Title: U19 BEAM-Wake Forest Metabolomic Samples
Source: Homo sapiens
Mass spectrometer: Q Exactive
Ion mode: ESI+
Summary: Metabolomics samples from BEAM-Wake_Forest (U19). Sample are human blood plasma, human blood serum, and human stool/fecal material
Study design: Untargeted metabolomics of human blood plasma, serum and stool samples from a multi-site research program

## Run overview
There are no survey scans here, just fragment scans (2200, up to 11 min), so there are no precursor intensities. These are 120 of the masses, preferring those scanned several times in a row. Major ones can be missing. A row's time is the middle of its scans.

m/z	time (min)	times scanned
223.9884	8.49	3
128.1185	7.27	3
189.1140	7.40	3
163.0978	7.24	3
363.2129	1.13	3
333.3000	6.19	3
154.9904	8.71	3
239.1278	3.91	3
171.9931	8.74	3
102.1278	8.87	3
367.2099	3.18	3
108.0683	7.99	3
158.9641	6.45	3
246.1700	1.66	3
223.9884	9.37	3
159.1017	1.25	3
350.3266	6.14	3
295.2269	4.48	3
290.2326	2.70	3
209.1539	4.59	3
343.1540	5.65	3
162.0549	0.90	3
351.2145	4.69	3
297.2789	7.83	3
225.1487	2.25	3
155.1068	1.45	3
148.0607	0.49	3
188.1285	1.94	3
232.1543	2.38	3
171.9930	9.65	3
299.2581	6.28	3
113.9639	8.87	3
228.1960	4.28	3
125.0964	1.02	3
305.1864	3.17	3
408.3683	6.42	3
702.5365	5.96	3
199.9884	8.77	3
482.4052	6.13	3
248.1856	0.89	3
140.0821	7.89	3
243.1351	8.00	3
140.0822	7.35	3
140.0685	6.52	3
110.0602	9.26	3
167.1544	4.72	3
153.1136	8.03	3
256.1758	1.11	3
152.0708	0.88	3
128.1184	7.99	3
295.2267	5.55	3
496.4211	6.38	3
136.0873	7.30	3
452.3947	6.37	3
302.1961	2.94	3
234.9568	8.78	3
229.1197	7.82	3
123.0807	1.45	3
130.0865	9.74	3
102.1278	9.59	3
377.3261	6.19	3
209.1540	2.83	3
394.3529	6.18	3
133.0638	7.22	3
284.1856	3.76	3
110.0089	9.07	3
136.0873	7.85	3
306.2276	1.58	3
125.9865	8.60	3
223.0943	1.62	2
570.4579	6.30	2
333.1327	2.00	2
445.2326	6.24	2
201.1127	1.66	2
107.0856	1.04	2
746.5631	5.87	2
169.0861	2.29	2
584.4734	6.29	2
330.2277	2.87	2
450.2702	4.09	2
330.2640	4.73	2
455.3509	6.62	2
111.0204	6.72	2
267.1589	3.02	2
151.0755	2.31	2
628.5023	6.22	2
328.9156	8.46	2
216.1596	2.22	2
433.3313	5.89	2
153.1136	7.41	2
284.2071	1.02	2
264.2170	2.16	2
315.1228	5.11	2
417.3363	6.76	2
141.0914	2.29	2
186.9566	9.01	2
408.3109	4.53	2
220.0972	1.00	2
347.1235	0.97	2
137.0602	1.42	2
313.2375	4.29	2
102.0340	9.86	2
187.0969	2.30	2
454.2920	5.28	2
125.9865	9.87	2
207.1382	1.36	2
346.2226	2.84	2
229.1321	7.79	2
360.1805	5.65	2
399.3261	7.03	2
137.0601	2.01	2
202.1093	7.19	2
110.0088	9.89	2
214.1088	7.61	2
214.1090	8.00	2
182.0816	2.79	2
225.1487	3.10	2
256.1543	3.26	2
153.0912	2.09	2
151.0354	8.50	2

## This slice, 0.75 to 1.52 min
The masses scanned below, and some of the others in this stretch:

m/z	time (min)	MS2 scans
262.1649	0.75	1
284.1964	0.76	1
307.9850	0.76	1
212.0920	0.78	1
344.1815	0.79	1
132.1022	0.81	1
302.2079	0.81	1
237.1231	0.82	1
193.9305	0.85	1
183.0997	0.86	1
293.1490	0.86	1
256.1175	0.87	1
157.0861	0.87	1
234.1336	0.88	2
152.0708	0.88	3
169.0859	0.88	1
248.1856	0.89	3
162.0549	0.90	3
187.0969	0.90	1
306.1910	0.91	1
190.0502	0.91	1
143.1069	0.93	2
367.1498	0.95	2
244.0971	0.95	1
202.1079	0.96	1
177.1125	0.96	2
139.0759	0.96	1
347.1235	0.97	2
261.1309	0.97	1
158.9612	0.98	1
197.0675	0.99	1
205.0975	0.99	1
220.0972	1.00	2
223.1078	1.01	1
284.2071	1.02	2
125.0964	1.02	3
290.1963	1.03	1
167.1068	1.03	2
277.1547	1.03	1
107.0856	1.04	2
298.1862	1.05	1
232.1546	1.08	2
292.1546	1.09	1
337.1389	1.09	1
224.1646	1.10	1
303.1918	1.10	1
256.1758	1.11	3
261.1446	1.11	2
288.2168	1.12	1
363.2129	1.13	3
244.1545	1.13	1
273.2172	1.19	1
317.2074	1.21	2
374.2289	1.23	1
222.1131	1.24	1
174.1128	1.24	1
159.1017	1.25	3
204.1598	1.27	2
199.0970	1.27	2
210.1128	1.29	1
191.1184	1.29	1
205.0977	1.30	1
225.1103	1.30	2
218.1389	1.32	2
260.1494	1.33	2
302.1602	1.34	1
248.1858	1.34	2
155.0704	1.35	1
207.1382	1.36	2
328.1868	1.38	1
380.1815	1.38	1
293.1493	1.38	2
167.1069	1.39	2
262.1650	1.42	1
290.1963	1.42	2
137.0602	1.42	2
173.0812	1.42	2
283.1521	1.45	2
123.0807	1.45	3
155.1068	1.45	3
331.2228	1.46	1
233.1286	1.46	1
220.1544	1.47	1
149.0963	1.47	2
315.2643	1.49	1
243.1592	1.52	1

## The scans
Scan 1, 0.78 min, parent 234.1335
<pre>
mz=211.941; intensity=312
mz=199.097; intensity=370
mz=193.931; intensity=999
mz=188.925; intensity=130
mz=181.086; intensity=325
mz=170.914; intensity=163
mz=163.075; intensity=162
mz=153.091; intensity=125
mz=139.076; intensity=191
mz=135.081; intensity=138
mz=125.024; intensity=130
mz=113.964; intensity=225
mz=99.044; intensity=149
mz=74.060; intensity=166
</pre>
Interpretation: Ion C10H20NO5+, likely [M+NH4]+ of C10H16O5; structure open.
Annotated peaks:
- 99.044 C5H7O2+
- 125.024 C6H5O3+
- 135.081 C9H11O+
- 139.076 C8H11O2+
- 153.091 C9H13O2+
- 163.075 C10H11O2+
- 181.086 C10H13O3+ (2 H2O + NH3 lost)
- 199.097 C10H15O4+ (H2O + NH3 lost)

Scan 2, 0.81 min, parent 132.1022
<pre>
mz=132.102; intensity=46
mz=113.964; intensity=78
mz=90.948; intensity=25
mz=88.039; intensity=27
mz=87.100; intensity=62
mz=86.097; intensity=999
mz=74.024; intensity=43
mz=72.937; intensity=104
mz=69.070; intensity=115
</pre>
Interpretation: Tentatively Isoleucine, CCC(C)C(N)C(=O)O or a related isomer (C6H13NO2, [M+H]+). Likely class: Carboxylic acids and derivatives.
Annotated peaks:
- 69.070 C5H9+ (CH5NO2 lost)
- 74.024 C2H4NO2+ (C4H10 lost)
- 86.097 C5H12N+ (CH2O2 lost)
- 132.102 precursor

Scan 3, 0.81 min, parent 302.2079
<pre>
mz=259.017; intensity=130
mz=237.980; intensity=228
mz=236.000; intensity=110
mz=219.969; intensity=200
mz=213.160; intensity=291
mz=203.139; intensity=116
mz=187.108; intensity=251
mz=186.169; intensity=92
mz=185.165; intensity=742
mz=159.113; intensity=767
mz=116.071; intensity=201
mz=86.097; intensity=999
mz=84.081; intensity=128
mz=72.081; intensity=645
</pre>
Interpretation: Tentatively Val-Ala-Ile, CCC(C)C(NC(=O)C(C)NC(=O)C(N)C(C)C)C(=O)O or a related isomer (C14H27N3O4, [M+H]+). Likely class: Polypeptides.
Annotated peaks:
- 72.081 C4H10N+
- 84.081 C5H10N+
- 86.097 C5H12N+
- 116.071 C5H10NO2+
- 159.113 C7H15N2O2+
- 185.165 C10H21N2O+
- 187.108 C8H15N2O3+
- 203.139 C9H19N2O3+ (C5H9NO lost)
- 213.160 C11H21N2O2+ (C3H7NO2 lost)

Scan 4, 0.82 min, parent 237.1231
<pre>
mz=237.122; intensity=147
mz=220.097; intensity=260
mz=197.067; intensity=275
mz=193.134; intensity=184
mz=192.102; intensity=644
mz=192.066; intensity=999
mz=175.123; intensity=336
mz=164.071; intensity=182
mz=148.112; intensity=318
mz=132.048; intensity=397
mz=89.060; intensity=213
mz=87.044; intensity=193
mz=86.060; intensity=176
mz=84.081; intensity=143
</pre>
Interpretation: The ion is C12H17N2O3+. A better scan would help confirm this.
Annotated peaks:
- 84.081 C5H10N+
- 86.060 C4H8NO+
- 87.044 C4H7O2+
- 148.112 C10H14N+ (C2H3NO3 lost)
- 164.071 C9H10NO2+ (C3H7NO lost)
- 175.123 C11H15N2+ (CH2O3 lost)
- 192.066 C10H10NO3+ (C2H7N lost)
- 192.102 C11H14NO2+ (CH3NO lost)
- 193.134 C11H17N2O+ (CO2 lost)
- 220.097 C12H14NO3+ (NH3 lost)
- 237.122 precursor

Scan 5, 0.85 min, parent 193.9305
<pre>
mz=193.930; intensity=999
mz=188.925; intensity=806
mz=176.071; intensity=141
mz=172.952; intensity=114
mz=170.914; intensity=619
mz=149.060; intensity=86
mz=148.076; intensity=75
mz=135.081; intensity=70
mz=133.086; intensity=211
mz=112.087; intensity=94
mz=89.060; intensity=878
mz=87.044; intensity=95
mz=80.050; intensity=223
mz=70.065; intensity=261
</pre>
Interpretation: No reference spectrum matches. Formula: undetermined.

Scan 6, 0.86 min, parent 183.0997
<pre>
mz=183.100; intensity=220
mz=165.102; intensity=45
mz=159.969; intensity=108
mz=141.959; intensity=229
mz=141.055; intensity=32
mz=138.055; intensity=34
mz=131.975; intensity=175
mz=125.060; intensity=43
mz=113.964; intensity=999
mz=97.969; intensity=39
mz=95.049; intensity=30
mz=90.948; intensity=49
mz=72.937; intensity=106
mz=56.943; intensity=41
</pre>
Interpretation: Likely inorganic or metal-containing ion.

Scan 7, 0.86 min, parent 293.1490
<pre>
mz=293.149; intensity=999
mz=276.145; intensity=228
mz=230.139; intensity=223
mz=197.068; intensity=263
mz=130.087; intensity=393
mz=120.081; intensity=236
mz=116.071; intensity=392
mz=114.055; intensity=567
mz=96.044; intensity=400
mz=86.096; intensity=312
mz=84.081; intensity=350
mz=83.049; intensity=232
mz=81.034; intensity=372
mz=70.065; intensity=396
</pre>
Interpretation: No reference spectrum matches. Ranked ion formulas (unconfirmed): C15H21N2O4+, score 0.56. If right, neutral C15H20N2O4, [M+H]+. Under C15H21N2O4+: fragments: 130.087 C6H12NO2+, 120.081 C8H10N+, 116.071 C5H10NO2+, 114.055 C5H8NO2+, 96.044 C5H6NO+, 86.096 C5H12N+, 84.081 C5H10N+, 83.049 C5H7O+, 81.034 C5H5O+, 70.065 C4H8N+.

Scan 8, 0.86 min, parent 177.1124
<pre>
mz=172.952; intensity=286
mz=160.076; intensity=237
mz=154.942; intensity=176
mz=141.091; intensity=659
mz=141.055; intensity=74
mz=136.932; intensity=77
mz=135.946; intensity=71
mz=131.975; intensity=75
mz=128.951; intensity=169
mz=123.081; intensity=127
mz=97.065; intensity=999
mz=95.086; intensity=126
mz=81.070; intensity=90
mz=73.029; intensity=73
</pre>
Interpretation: Ion C8H17O4+, likely [M+H]+ of C8H16O4; structure open.
Chance of each structure for C8H16O4 [M+H]+:
- 2,3,5,6-tetramethyl-1,4-dioxane-2,5-diol, CC1OC(C)(O)C(C)OC1(C)O: 0.15
- CC(O)C1(O)CC(O)COC1C (in silico): 0.04
- something else: 0.81
Annotated peaks:
- 73.029 C3H5O2+
- 81.070 C6H9+
- 95.086 C7H11+
- 97.065 C6H9O+
- 123.081 C8H11O+ (3 H2O lost)
- 141.091 C8H13O2+ (2 H2O lost)

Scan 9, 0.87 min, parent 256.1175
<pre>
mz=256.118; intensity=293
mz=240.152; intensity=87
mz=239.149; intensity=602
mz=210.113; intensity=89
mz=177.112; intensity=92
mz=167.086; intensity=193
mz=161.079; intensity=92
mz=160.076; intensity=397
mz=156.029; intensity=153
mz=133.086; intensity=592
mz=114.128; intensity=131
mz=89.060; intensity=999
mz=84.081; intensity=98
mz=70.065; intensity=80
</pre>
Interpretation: Tentative composition C12H18NO5+. Another ion of the same compound would help confirm this.
Annotated peaks:
- 70.065 C4H8N+
- 84.081 C5H10N+
- 89.060 C4H9O2+
- 133.086 C6H13O3+
- 156.029 C6H6NO4+
- 160.076 C10H10NO+
- 210.113 C11H16NO3+ (CH2O2 lost)
- 256.118 precursor

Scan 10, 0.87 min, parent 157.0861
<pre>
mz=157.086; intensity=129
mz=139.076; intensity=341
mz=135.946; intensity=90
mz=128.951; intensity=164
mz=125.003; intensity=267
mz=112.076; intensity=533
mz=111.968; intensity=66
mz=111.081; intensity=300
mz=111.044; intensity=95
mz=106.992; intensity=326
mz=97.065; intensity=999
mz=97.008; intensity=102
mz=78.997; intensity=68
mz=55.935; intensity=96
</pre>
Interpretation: Ion C8H13O3+, likely [M+H]+ of C8H12O3; structure open.
Annotated peaks:
- 97.065 C6H9O+ (C2H4O2 lost)
- 111.044 C6H7O2+ (C2H6O lost)
- 111.081 C7H11O+ (CH2O2 lost)
- 139.076 C8H11O2+ (H2O lost)
- 157.086 precursor

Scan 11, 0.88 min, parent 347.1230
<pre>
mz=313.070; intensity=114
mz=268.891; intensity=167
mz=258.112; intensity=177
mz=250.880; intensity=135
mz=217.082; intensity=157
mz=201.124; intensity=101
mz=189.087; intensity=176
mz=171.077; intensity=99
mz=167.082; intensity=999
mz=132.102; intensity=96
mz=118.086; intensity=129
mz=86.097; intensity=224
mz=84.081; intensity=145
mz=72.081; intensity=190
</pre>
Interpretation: Ion C17H19N2O6+, likely [M+H]+ of C17H18N2O6; structure open.
Annotated peaks:
- 72.081 C4H10N+
- 84.081 C5H10N+
- 86.097 C5H12N+
- 118.086 C5H12NO2+
- 167.082 C8H11N2O2+
- 171.077 C7H11N2O3+
- 189.087 C7H13N2O4+
- 217.082 C8H13N2O5+
- 258.112 C15H16NO3+ (C2H3NO3 lost)

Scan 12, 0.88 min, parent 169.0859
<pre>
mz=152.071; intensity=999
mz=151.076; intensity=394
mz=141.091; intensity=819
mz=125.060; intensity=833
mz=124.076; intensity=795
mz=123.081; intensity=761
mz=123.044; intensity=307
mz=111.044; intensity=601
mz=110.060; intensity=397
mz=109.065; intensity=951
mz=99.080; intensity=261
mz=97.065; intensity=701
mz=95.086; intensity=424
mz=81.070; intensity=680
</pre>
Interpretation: Ion C9H13O3+, likely [M+H]+ of C9H12O3; structure open.
Annotated peaks:
- 81.070 C6H9+ (C3H4O3 lost)
- 95.086 C7H11+ (C2H2O3 lost)
- 97.065 C6H9O+ (C3H4O2 lost)
- 99.080 C6H11O+ (C3H2O2 lost)
- 109.065 C7H9O+ (C2H4O2 lost)
- 111.044 C6H7O2+ (C3H6O lost)
- 123.044 C7H7O2+ (C2H6O lost)
- 123.081 C8H11O+ (CH2O2 lost)
- 125.060 C7H9O2+ (C2H4O lost)
- 141.091 C8H13O2+ (CO lost)
- 151.076 C9H11O2+ (H2O lost)

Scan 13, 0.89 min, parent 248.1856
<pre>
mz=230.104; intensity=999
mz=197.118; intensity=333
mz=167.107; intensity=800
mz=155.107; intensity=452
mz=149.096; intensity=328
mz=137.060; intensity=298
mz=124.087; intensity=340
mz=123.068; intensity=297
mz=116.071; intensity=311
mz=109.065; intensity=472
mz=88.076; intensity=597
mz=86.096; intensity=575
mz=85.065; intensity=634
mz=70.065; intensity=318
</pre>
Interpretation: Tentative composition C12H26NO4+.
Annotated peaks:
- 85.065 C5H9O+
- 109.065 C7H9O+
- 149.096 C10H13O+
- 155.107 C9H15O2+
- 167.107 C10H15O2+

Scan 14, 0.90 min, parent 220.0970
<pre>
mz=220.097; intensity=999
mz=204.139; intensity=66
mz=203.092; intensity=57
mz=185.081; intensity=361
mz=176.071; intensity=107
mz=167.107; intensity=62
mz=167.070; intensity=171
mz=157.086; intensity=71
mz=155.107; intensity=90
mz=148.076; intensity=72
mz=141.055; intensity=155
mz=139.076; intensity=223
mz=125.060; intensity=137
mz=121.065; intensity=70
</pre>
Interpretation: The ion is C12H14NO3+. A better scan would help confirm this.
Annotated peaks:
- 121.065 C8H9O+ (C4H5NO2 lost)
- 125.060 C7H9O2+ (C5H5NO lost)
- 139.076 C8H11O2+ (C4H3NO lost)
- 141.055 C7H9O3+ (C5H5N lost)
- 148.076 C9H10NO+ (C3H4O2 lost)
- 167.070 C9H11O3+ (C3H3N lost)
- 176.071 C10H10NO2+ (C2H4O lost)
- 220.097 precursor

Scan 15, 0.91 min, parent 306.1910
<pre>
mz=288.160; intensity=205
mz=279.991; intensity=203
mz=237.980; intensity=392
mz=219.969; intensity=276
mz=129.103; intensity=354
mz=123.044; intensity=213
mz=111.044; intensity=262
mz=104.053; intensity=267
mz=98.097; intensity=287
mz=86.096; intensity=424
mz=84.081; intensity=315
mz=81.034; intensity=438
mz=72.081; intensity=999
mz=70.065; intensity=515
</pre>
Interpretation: Tentative composition C14H28NO6+.
Chance of each structure for C14H27NO6 [M+H]+:
- amiprilose, CN(C)CCCOC1C(C(O)CO)OC2OC(C)(C)OC21: 0.14
- something else: 0.86
Annotated peaks:
- 70.065 C4H8N+
- 72.081 C4H10N+
- 81.034 C5H5O+
- 84.081 C5H10N+
- 86.096 C5H12N+
- 98.097 C6H12N+
- 111.044 C6H7O2+
- 123.044 C7H7O2+

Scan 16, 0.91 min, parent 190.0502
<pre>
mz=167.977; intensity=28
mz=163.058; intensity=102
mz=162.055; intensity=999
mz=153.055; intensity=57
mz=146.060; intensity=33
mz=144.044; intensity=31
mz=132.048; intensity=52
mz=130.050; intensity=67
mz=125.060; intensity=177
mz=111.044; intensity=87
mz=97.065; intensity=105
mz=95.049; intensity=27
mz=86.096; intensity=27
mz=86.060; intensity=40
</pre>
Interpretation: Tentative composition C10H8NO3+.
Annotated peaks:
- 162.055 C9H8NO2+ (CO lost)

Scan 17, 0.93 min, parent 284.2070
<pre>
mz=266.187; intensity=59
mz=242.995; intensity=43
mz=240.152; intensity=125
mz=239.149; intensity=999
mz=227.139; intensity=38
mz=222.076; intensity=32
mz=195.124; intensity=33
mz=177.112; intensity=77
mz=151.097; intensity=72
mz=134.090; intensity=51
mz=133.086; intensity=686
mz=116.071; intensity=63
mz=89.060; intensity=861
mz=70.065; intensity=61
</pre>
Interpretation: [M+NH4]+ of C12H26O6; best candidate, uncertain: 3,6,9,12,15-Pentaoxaheptadecan-1-ol, CCOCCOCCOCCOCCOCCO. Likely class: Organooxygen compounds.
Chance of each structure for C12H26O6 [M+NH4]+:
- 3,6,9,12,15-Pentaoxaheptadecan-1-ol, CCOCCOCCOCCOCCOCCO: 0.53
- something else: 0.47
Annotated peaks:
- 89.060 C4H9O2+
- 133.086 C6H13O3+
- 151.097 C6H15O4+
- 239.149 C10H23O6+ (C2H7N lost)

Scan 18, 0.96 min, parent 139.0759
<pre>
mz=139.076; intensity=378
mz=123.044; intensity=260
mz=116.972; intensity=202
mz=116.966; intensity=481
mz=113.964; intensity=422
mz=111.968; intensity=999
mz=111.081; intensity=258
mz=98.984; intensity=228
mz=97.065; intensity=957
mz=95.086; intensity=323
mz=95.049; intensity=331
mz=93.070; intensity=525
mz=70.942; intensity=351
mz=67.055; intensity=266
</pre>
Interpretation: Tentative composition C8H11O2+. A better scan would help confirm this.
Annotated peaks:
- 67.055 C5H7+ (C3H4O2 lost)
- 93.070 C7H9+ (CH2O2 lost)
- 95.049 C6H7O+ (C2H4O lost)
- 95.086 C7H11+ (CO2 lost)
- 97.065 C6H9O+ (C2H2O lost)
- 111.081 C7H11O+ (CO lost)
- 123.044 C7H7O2+ (CH4 lost)
- 139.076 precursor

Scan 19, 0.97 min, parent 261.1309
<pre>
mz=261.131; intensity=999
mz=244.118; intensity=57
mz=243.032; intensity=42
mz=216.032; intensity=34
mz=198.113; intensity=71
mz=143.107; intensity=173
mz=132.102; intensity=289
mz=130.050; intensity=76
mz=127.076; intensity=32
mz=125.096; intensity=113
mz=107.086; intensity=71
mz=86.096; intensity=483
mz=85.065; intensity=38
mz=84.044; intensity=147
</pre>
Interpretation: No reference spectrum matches. Formula: undetermined. Fragments with one fitting formula: 132.102 C6H14NO2+, 125.096 C8H13O+, 107.086 C8H11+, 86.096 C5H12N+, 85.065 C5H9O+, 84.044 C4H6NO+. Often a marker: 86.096 (leucine or isoleucine immonium), 84.044 (glutamate or glutamine fragment); isomers are possible.

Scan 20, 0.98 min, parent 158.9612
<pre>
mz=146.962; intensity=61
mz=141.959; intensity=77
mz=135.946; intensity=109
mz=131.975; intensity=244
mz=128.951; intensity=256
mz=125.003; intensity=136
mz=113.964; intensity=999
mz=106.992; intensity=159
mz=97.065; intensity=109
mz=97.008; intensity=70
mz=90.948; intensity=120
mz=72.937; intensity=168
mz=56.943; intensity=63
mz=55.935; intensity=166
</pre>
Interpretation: Likely inorganic or metal-containing ion.

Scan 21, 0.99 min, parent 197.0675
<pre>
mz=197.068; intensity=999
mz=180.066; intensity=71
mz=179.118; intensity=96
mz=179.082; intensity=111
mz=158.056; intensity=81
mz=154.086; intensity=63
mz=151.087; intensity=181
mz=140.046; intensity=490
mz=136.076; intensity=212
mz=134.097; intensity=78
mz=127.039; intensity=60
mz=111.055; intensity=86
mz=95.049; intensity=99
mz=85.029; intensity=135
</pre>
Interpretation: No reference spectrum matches. Formula: undetermined. Fragments with one fitting formula: 140.046 C5H6N3O2+, 136.076 C8H10NO+, 127.039 C6H7O3+, 111.055 C5H7N2O+, 95.049 C6H7O+. Often a marker: 136.076 (tyrosine immonium); isomers are possible.

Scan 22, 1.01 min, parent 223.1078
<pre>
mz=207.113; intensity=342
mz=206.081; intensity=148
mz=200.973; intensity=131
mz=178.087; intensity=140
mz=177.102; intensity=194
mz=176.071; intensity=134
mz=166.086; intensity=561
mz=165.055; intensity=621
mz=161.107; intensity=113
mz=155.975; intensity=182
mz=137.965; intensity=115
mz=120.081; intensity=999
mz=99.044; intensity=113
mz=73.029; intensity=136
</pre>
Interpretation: Tentatively Glycyl-phenylalanine, NCC(=O)NC(Cc1ccccc1)C(=O)O or a related isomer (C11H14N2O3, [M+H]+).
Annotated peaks:
- 73.029 C3H5O2+
- 99.044 C5H7O2+
- 120.081 C8H10N+
- 161.107 C10H13N2+ (CH2O3 lost)
- 165.055 C9H9O3+ (C2H6N2 lost)
- 166.086 C9H12NO2+ (C2H3NO lost)
- 176.071 C10H10NO2+ (CH5NO lost)
- 177.102 C10H13N2O+ (CH2O2 lost)
- 178.087 C10H12NO2+ (CH3NO lost)
- 206.081 C11H12NO3+ (NH3 lost)

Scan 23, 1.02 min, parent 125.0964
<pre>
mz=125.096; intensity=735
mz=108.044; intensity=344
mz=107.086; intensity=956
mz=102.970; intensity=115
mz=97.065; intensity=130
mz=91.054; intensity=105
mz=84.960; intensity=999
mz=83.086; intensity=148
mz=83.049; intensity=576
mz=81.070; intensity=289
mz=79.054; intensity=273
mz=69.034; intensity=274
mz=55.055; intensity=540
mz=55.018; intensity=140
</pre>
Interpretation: Ion C8H13O+, likely [M+H]+ of C8H12O; structure open.
Chance of each structure for C8H12O [M+H]+:
- 3,5-Dimethyl-2-cyclohexen-1-one, CC1=CC(=O)CC(C)C1: 0.04
- 3,4-dimethylcyclohex-2-en-1-one, CC1=CC(=O)CCC1C: 0.04
- 2,5-dimethylcyclohex-2-en-1-one, CC1=CCC(C)CC1=O: 0.04
- something else: 0.88
Annotated peaks:
- 55.018 C3H3O+ (C5H10 lost)
- 55.055 C4H7+ (C4H6O lost)
- 69.034 C4H5O+ (C4H8 lost)
- 79.054 C6H7+ (C2H6O lost)
- 81.070 C6H9+ (C2H4O lost)
- 83.049 C5H7O+ (C3H6 lost)
- 83.086 C6H11+ (C2H2O lost)
- 91.054 C7H7+
- 97.065 C6H9O+ (C2H4 lost)
- 107.086 C8H11+ (H2O lost)
- 125.096 precursor

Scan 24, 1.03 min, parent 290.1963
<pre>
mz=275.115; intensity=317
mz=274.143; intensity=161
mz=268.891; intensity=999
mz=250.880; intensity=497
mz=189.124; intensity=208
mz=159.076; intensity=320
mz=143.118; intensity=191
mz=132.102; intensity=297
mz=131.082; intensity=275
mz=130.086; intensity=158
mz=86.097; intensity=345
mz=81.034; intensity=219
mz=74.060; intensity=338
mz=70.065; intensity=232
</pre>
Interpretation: Tentative composition C14H28NO5+. A better scan would help confirm this.

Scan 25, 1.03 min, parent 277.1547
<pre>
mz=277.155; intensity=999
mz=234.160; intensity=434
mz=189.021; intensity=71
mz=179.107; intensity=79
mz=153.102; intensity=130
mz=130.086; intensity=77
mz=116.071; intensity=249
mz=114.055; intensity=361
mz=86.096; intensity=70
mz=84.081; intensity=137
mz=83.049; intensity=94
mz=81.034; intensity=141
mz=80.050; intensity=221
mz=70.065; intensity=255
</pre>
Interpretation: Tentative composition C15H21N2O3+. A better scan would help confirm this.
Annotated peaks:
- 70.065 C4H8N+
- 80.050 C5H6N+
- 81.034 C5H5O+
- 83.049 C5H7O+
- 84.081 C5H10N+
- 86.096 C5H12N+
- 114.055 C5H8NO2+
- 116.071 C5H10NO2+
- 130.086 C6H12NO2+
- 153.102 C8H13N2O+
- 179.107 C11H15O2+ (C4H6N2O lost)
- 277.155 precursor

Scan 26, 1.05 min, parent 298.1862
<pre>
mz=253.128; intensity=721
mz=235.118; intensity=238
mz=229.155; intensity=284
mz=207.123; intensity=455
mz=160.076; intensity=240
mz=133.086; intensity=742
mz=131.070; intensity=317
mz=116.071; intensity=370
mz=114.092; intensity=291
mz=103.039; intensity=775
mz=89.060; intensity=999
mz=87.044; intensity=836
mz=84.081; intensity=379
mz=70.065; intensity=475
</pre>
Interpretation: Tentative composition C12H28NO7+.
Annotated peaks:
- 70.065 C4H8N+
- 84.081 C5H10N+
- 87.044 C4H7O2+
- 89.060 C4H9O2+
- 103.039 C4H7O3+
- 114.092 C6H12NO+
- 116.071 C5H10NO2+
- 131.070 C6H11O3+
- 133.086 C6H13O3+
- 160.076 C10H10NO+
- 207.123 C9H19O5+ (C3H9NO2 lost)
- 235.118 C10H19O6+
- 253.128 C10H21O7+ (C2H7N lost)

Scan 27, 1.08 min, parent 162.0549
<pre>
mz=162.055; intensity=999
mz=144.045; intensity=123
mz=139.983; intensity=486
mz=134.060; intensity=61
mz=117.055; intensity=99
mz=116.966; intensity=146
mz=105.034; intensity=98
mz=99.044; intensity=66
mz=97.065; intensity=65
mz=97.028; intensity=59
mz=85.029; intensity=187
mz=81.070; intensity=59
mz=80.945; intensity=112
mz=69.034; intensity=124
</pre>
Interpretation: Tentative composition C9H8NO2+.

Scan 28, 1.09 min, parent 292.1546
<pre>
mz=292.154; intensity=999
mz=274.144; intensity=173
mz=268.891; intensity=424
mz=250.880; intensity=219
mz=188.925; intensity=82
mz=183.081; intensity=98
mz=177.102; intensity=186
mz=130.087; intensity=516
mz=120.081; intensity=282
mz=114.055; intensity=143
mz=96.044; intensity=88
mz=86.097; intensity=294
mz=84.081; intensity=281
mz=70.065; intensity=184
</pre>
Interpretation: Tentative composition C16H22NO4+.
Annotated peaks:
- 70.065 C4H8N+
- 84.081 C5H10N+
- 86.097 C5H12N+
- 96.044 C5H6NO+
- 114.055 C5H8NO2+
- 120.081 C8H10N+
- 130.087 C6H12NO2+
- 183.081 C13H11O+
- 274.144 C16H20NO3+ (H2O lost)
- 292.154 precursor

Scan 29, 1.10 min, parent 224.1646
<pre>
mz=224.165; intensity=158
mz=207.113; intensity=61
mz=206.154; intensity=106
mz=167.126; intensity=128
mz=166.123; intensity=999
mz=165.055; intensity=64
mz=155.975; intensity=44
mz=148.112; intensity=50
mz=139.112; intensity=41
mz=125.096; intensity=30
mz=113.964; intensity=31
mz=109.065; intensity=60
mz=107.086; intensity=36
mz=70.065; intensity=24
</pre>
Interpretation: Ion C13H22NO2+, likely [M+H]+ of C13H21NO2; structure open.
Annotated peaks:
- 109.065 C7H9O+
- 139.112 C9H15O+ (C4H7NO lost)
- 148.112 C10H14N+ (C3H8O2 lost)
- 166.123 C10H16NO+ (C3H6O lost)
- 206.154 C13H20NO+ (H2O lost)
- 224.165 precursor

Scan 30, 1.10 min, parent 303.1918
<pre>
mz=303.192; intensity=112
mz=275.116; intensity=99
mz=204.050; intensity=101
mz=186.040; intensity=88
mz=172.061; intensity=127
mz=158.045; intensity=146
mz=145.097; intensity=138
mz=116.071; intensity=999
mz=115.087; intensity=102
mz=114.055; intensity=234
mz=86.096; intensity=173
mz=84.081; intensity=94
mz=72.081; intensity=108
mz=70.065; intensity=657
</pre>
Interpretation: Tentative composition C14H27N2O5+. Likely class: Carboxylic acids and derivatives.
Chance of each structure for C14H26N2O5 [M+H]+:
- 9-[[(1S)-4-amino-1-carboxybutyl]amino]-9-oxononanoic acid, NCCCC(NC(=O)CCCCCCCC(=O)O)C(=O)O: 0.20
- something else: 0.80
Annotated peaks:
- 70.065 C4H8N+
- 72.081 C4H10N+
- 84.081 C5H10N+
- 86.096 C5H12N+
- 114.055 C5H8NO2+
- 115.087 C5H11N2O+
- 116.071 C5H10NO2+
- 145.097 C6H13N2O2+
- 158.045 C6H8NO4+
- 172.061 C7H10NO4+
- 303.192 precursor

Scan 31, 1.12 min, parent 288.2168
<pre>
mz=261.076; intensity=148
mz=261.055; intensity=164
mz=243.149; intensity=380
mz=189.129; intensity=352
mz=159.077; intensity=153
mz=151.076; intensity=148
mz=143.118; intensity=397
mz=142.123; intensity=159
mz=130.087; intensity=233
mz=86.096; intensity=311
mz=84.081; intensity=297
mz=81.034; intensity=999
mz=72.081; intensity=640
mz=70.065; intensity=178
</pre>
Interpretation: Tentative composition C15H30NO4+.
Annotated peaks:
- 70.065 C4H8N+
- 72.081 C4H10N+
- 81.034 C5H5O+
- 84.081 C5H10N+
- 86.096 C5H12N+
- 130.087 C6H12NO2+
- 142.123 C8H16NO+
- 151.076 C9H11O2+
- 189.129 C13H17O+

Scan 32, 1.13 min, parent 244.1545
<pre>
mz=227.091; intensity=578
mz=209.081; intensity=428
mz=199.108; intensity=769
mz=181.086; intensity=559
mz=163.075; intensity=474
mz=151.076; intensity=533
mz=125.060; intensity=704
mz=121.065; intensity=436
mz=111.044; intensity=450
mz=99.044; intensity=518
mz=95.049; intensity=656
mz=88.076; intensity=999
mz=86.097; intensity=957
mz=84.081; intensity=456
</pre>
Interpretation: Tentative composition C12H22NO4+.
Annotated peaks:
- 95.049 C6H7O+
- 99.044 C5H7O2+
- 111.044 C6H7O2+
- 121.065 C8H9O+
- 125.060 C7H9O2+
- 151.076 C9H11O2+
- 163.075 C10H11O2+
- 181.086 C10H13O3+

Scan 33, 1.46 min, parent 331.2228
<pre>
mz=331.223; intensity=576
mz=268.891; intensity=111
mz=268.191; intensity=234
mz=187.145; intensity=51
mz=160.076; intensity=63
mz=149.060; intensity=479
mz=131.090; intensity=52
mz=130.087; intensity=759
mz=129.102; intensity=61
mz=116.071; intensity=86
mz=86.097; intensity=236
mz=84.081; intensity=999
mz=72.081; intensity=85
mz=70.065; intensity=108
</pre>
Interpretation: Ion C16H31N2O5+, likely [M+H]+ of C16H30N2O5; structure open.
Annotated peaks:
- 70.065 C4H8N+
- 72.081 C4H10N+
- 84.081 C5H10N+
- 86.097 C5H12N+
- 116.071 C5H10NO2+
- 129.102 C6H13N2O+
- 130.087 C6H12NO2+
- 149.060 C9H9O2+
- 160.076 C10H10NO+
- 187.145 C9H19N2O2+
- 268.191 C15H26NO3+ (CH5NO2 lost)
- 331.223 precursor

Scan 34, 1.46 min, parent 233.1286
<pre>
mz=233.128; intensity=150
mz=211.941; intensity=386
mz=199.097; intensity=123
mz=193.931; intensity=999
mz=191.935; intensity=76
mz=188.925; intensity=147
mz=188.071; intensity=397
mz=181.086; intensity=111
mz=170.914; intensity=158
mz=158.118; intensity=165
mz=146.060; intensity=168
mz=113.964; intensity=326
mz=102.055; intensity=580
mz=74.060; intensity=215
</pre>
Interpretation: The ion is C13H17N2O2+. Some main peaks are unassigned, so the spectrum may be mixed.

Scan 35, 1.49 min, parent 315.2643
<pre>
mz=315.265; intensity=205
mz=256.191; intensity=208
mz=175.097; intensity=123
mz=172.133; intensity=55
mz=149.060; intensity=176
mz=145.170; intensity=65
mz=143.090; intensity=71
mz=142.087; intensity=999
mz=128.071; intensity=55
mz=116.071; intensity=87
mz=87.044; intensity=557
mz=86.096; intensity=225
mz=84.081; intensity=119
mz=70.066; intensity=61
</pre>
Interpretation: Tentative composition C17H35N2O3+.
Annotated peaks:
- 70.066 C4H8N+
- 84.081 C5H10N+
- 86.096 C5H12N+
- 87.044 C4H7O2+
- 116.071 C5H10NO2+
- 128.071 C6H10NO2+
- 142.087 C7H12NO2+
- 145.170 C8H21N2+
- 149.060 C9H9O2+
- 172.133 C9H18NO2+
- 256.191 C14H26NO3+ (C3H9N lost)
- 315.265 precursor

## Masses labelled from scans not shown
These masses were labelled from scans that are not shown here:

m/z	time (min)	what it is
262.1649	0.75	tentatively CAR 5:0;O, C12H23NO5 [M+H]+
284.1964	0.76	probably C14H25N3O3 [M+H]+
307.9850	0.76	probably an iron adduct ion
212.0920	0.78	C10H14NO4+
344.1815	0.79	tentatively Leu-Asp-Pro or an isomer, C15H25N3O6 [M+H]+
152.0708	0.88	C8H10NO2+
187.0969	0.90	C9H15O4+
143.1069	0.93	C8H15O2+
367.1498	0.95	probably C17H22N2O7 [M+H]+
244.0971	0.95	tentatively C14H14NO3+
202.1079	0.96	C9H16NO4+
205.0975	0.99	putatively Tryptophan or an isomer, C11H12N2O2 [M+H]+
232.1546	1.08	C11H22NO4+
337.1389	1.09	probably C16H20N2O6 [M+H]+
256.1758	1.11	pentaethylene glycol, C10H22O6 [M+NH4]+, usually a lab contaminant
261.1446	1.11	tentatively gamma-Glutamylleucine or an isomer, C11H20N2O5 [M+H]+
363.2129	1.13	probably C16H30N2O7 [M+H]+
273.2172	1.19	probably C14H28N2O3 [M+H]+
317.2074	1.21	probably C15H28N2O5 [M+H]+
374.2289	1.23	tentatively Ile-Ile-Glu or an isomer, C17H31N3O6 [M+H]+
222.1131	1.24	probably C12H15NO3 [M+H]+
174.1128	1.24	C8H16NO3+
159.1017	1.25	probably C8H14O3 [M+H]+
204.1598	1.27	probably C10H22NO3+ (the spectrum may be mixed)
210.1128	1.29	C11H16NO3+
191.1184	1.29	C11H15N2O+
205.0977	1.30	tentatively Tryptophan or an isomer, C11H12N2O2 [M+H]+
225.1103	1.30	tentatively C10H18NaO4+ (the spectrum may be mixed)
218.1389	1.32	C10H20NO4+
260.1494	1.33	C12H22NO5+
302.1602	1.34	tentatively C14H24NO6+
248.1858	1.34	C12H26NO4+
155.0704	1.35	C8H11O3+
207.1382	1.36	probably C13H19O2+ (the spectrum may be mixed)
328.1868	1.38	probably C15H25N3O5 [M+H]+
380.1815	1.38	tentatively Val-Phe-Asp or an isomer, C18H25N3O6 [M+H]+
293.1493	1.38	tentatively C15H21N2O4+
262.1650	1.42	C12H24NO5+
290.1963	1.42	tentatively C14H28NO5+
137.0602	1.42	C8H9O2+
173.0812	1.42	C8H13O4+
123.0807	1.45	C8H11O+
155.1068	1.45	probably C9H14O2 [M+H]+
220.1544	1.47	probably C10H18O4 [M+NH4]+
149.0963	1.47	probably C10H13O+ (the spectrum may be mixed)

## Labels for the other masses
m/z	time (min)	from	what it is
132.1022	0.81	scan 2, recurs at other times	tentatively Isoleucine or an isomer, C6H13NO2 [M+H]+ (perhaps background, or a peak's tail)
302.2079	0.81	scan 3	tentatively Val-Ala-Ile or an isomer, C14H27N3O4 [M+H]+
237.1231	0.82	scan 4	probably C12H17N2O3+
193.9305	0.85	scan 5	unlabelled
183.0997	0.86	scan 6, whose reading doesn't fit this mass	unlabelled
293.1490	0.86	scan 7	unlabelled
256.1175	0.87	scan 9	tentatively C12H18NO5+
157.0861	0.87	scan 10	probably C8H12O3 [M+H]+
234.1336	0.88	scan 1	probably C10H16O5 [M+NH4]+
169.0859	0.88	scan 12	probably C9H12O3 [M+H]+
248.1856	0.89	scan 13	tentatively C12H26NO4+
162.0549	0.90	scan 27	tentatively C9H8NO2+
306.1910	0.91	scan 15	tentatively C14H28NO6+
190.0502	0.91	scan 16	tentatively C10H8NO3+
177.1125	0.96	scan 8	probably C8H16O4 [M+H]+
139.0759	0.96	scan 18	tentatively C8H11O2+
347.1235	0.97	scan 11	probably C17H18N2O6 [M+H]+
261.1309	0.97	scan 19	unlabelled
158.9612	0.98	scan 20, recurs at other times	probably an inorganic or metal-containing ion (perhaps background, or a peak's tail)
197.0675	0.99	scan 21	unlabelled
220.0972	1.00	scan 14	probably C12H14NO3+
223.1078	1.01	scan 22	tentatively Glycyl-phenylalanine or an isomer, C11H14N2O3 [M+H]+
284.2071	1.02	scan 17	tentatively 3,6,9,12,15-Pentaoxaheptadecan-1-ol, C12H26O6 [M+NH4]+, usually a lab contaminant
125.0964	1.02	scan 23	probably C8H12O [M+H]+
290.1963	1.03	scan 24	tentatively C14H28NO5+
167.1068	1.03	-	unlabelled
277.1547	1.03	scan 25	tentatively C15H21N2O3+
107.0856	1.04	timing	probably [M+H-H2O]+ of the molecule that gives 125.0964 (C8H12O)
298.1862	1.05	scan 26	tentatively C12H28NO7+
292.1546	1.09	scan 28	tentatively C16H22NO4+
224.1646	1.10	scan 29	probably C13H21NO2 [M+H]+
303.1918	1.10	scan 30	tentatively C14H27N2O5+
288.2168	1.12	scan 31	tentatively C15H30NO4+
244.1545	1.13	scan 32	tentatively C12H22NO4+
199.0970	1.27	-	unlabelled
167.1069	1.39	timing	probably [M+H-2H2O]+ of the molecule that gives 220.1544 (C10H18O4)
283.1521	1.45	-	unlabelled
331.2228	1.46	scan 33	probably C16H30N2O5 [M+H]+
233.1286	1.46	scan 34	probably C13H17N2O2+ (the spectrum may be mixed)
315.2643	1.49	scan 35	tentatively C17H35N2O3+
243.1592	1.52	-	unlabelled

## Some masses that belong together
- At 1.02 min, 2 masses probably come from one molecule, C8H12O: 125.0964 [M+H]+ and 107.0856 [M+H-H2O]+.
- At 1.47 min, 2 masses probably come from one molecule, C10H18O4: 220.1544 [M+NH4]+ and 167.1069 [M+H-2H2O]+.